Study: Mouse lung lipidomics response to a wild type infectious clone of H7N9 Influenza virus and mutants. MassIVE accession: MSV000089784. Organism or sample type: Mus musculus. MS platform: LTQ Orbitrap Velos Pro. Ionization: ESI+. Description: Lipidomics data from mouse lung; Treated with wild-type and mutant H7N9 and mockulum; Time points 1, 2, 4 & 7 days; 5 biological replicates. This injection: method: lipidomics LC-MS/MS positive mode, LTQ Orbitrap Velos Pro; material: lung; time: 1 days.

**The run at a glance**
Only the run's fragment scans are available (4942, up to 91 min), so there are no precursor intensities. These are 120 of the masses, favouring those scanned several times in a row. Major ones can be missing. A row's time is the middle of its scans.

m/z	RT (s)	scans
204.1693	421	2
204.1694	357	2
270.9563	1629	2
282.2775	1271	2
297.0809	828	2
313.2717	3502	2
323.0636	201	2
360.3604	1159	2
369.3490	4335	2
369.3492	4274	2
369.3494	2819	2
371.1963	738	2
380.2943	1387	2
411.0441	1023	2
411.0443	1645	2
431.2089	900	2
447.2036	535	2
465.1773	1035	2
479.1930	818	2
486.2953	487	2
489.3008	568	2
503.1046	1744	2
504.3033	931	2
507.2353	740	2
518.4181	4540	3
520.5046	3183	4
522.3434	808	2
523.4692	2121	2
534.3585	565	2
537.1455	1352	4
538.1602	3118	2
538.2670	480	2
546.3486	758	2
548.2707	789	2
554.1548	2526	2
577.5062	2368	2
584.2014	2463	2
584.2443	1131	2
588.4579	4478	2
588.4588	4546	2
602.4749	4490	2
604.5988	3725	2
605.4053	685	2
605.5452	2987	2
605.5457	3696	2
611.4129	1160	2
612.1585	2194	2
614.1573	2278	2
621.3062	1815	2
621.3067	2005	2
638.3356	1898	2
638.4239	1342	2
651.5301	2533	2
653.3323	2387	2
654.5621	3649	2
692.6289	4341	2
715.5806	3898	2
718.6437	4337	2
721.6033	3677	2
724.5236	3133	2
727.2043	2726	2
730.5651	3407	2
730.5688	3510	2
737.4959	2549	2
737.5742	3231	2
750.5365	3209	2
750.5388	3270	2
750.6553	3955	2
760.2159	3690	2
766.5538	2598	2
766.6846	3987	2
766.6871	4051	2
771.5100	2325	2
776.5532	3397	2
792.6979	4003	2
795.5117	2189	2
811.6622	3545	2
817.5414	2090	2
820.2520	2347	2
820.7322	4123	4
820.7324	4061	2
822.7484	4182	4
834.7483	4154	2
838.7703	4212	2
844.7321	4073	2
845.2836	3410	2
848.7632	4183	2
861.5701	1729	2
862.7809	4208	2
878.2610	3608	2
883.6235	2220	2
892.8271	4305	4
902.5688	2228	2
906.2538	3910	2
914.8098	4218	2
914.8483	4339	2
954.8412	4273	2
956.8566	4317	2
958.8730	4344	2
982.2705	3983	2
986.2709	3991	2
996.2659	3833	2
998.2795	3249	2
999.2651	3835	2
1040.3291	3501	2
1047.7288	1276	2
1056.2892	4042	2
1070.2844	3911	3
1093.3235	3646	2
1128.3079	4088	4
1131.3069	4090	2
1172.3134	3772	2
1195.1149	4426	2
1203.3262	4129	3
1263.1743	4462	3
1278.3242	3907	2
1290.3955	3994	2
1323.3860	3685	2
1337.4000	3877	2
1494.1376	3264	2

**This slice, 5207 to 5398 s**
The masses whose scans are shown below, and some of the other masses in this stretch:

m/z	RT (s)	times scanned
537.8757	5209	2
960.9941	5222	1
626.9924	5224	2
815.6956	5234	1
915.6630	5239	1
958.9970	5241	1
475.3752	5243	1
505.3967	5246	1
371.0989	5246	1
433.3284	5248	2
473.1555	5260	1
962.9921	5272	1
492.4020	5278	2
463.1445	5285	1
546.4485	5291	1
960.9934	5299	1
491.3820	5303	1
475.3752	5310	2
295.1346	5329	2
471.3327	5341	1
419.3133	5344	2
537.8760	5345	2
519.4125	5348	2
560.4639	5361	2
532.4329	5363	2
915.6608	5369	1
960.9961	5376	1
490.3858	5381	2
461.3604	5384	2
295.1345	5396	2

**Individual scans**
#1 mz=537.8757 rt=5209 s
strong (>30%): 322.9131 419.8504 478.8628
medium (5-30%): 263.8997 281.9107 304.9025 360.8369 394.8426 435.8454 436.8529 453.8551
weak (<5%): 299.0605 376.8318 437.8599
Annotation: Likely inorganic or metal-containing ion. (p = 0.80)

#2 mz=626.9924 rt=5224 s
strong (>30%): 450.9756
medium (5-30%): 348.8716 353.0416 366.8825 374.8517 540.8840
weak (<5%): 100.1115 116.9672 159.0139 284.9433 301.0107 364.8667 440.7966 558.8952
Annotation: Likely inorganic or metal-containing ion. (p = 0.80)

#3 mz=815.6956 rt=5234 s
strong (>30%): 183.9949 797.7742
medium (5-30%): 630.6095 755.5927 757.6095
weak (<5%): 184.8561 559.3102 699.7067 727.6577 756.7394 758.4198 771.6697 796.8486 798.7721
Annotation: Best ion formula, uncertain: C47H96N2O6P+.

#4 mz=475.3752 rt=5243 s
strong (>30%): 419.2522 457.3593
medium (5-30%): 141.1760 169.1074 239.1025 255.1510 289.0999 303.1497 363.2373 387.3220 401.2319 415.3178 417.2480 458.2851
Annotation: Best ion formula, uncertain: C30H51O4+. Some main peaks are unassigned, so the spectrum may be mixed.

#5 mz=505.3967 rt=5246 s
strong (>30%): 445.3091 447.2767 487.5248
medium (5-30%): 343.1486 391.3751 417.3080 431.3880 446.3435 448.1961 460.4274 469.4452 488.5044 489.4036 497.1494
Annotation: Best ion formula, uncertain: C30H53N2O4+. A better scan would help confirm this. Some main peaks are unassigned, so the spectrum may be mixed.

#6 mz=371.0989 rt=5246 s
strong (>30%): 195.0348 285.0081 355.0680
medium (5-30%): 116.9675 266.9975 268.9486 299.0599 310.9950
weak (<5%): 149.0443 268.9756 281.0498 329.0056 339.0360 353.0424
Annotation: Likely siloxane background ion. (p = 0.95)

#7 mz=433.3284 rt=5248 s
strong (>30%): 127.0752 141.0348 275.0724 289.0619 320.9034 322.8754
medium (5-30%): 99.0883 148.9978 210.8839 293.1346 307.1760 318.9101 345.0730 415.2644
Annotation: Best ion formula, uncertain: C27H45O4+. Some main peaks are unassigned, so the spectrum may be mixed.

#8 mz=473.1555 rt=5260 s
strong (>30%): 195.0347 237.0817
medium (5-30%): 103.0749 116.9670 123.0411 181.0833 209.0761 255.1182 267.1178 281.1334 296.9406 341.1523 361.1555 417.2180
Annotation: Fragments with one fitting formula: 103.0749 C5H11O2+.

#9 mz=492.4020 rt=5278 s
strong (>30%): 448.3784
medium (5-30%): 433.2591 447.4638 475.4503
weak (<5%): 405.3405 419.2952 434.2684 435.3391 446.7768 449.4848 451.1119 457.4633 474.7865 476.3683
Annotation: Best ion formula, uncertain: C30H54NO4+. A better scan would help confirm this. (p = 0.76).
Peak formulas, by exact mass: 448.3784 C28H50NO3+ (C2H4O lost)

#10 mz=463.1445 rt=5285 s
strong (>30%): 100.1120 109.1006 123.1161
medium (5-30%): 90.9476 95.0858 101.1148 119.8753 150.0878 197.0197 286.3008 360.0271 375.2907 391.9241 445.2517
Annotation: Candidate ion formulas, none certain: C23H24N2NaO7+ 0.29. Fragments with one fitting formula: 123.1161 C9H15+, 109.1006 C8H13+, 100.1120 C6H14N+, 95.0858 C7H11+.

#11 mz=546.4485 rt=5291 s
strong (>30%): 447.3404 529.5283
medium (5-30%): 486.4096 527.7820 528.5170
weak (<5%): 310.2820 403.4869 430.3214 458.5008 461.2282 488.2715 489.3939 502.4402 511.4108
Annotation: Best ion formula, uncertain: C34H60NO4+. Some main peaks are unassigned, so the spectrum may be mixed.

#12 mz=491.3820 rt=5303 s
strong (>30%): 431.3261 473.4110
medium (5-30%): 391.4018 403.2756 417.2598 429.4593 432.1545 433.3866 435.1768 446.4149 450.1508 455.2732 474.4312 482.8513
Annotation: Best ion formula, uncertain: C29H51N2O4+. A better scan would help confirm this. Some main peaks are unassigned, so the spectrum may be mixed.

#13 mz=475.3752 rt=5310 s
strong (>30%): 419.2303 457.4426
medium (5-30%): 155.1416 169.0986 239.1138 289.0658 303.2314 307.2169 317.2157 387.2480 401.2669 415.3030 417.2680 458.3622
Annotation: Best ion formula, uncertain: C30H51O4+. Some main peaks are unassigned, so the spectrum may be mixed.

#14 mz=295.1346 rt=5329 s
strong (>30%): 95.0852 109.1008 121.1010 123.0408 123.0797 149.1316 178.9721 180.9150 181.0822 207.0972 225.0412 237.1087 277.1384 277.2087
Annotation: Fragments with one fitting formula: 149.1316 C11H17+, 123.0797 C8H11O+, 121.1010 C9H13+, 109.1008 C8H13+, 95.0852 C7H11+.

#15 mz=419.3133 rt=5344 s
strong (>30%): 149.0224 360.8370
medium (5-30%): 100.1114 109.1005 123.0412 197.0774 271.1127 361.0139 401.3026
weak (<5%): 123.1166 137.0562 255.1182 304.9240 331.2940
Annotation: Best ion formula, uncertain: C26H43O4+.

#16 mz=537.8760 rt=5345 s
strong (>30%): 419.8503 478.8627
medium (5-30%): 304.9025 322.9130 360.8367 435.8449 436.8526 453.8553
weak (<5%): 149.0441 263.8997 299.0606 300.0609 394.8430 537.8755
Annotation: Likely inorganic or metal-containing ion. (p = 0.80)

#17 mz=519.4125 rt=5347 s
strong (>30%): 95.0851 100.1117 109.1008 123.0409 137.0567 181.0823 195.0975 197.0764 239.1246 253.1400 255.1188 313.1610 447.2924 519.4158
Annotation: Fragments with one fitting formula: 109.1008 C8H13+, 100.1117 C6H14N+, 95.0851 C7H11+.

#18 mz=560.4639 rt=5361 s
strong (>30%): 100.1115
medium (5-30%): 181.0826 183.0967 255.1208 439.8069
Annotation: Best ion formula, uncertain: C35H62NO4+. (p = 0.84).
Peak formulas, by exact mass: 100.1115 C6H14N+

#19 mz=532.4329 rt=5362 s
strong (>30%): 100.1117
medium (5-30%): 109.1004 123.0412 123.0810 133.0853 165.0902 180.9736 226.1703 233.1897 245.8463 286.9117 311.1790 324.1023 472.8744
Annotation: Best ion formula, uncertain: C33H58NO4+. A better scan would help confirm this. (p = 0.77).
Peak formulas, by exact mass: 233.1897 C16H25O+; 165.0902 C10H13O2+; 109.1004 C8H13+; 100.1117 C6H14N+

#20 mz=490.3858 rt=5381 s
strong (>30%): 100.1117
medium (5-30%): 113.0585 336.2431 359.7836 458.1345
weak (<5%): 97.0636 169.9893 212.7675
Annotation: Best ion formula, uncertain: C30H52NO4+. A better scan would help confirm this. (p = 0.74).
Peak formulas, by exact mass: 113.0585 C6H9O2+; 100.1117 C6H14N+; 97.0636 C6H9O+

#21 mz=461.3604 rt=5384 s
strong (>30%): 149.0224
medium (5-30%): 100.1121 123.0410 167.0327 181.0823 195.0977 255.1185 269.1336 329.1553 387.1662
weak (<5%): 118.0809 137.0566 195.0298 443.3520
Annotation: Ion C29H49O4+, likely [M+H]+ of C29H48O4; structure open. (p = 0.86). Likely class: Benzene and substituted derivatives. A better scan would help confirm this.
Peak formulas, by exact mass: 167.0327 C8H7O4+; 149.0224 C8H5O3+
Candidates for C29H48O4 [M+H]+, with the chance of each: 1-O-decyl 2-O-undecyl benzene-1,2-dicarboxylate, CCCCCCCCCCCOC(=O)c1ccccc1C(=O)OCCCCCCCCCC 0.13; 2-henicosoxycarbonylbenzoic acid, CCCCCCCCCCCCCCCCCCCCCOC(=O)c1ccccc1C(=O)O 0.08; something else 0.79

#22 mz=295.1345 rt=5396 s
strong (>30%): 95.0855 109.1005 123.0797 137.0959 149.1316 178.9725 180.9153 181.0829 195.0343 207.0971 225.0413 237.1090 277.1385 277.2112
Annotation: Fragments with one fitting formula: 149.1316 C11H17+, 137.0959 C9H13O+, 123.0797 C8H11O+, 109.1005 C8H13+, 95.0855 C7H11+.

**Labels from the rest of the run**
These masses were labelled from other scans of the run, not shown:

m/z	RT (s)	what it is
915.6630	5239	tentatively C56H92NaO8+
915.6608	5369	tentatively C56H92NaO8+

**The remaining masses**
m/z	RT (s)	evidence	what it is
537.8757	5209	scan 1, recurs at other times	probably an inorganic or metal-containing ion (perhaps background, or a peak's tail)
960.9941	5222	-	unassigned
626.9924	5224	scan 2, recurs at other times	probably an inorganic or metal-containing ion (perhaps background, or a peak's tail)
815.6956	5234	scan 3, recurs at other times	tentatively C47H96N2O6P+ (perhaps background, or a peak's tail)
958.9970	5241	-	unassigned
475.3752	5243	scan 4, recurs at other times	tentatively C30H51O4+ (the spectrum may be mixed) (perhaps background, or a peak's tail)
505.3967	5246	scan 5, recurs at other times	tentatively C30H53N2O4+ (the spectrum may be mixed) (perhaps background, or a peak's tail)
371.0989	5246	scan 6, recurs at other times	probably a siloxane background ion (perhaps background, or a peak's tail)
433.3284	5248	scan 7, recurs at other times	tentatively C27H45O4+ (the spectrum may be mixed) (perhaps background, or a peak's tail)
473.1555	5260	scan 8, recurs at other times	unassigned (perhaps background, or a peak's tail)
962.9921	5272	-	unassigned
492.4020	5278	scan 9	tentatively C30H54NO4+
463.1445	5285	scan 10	unassigned
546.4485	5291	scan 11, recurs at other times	tentatively C34H60NO4+ (the spectrum may be mixed) (perhaps background, or a peak's tail)
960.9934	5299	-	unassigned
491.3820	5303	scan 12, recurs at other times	tentatively C29H51N2O4+ (the spectrum may be mixed) (perhaps background, or a peak's tail)
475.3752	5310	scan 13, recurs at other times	tentatively C30H51O4+ (the spectrum may be mixed) (perhaps background, or a peak's tail)
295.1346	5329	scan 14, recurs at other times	unassigned (perhaps background, or a peak's tail)
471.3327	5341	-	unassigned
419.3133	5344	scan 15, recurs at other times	tentatively C26H43O4+ (perhaps background, or a peak's tail)
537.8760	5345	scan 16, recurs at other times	probably an inorganic or metal-containing ion (perhaps background, or a peak's tail)
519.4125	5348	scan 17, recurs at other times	unassigned (perhaps background, or a peak's tail)
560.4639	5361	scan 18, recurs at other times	tentatively C35H62NO4+ (perhaps background, or a peak's tail)
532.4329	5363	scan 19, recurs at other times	tentatively C33H58NO4+ (perhaps background, or a peak's tail)
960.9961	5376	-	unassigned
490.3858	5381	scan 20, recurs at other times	tentatively C30H52NO4+ (perhaps background, or a peak's tail)
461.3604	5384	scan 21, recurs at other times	probably C29H48O4 [M+H]+ (perhaps background, or a peak's tail)
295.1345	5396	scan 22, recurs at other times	unassigned (perhaps background, or a peak's tail)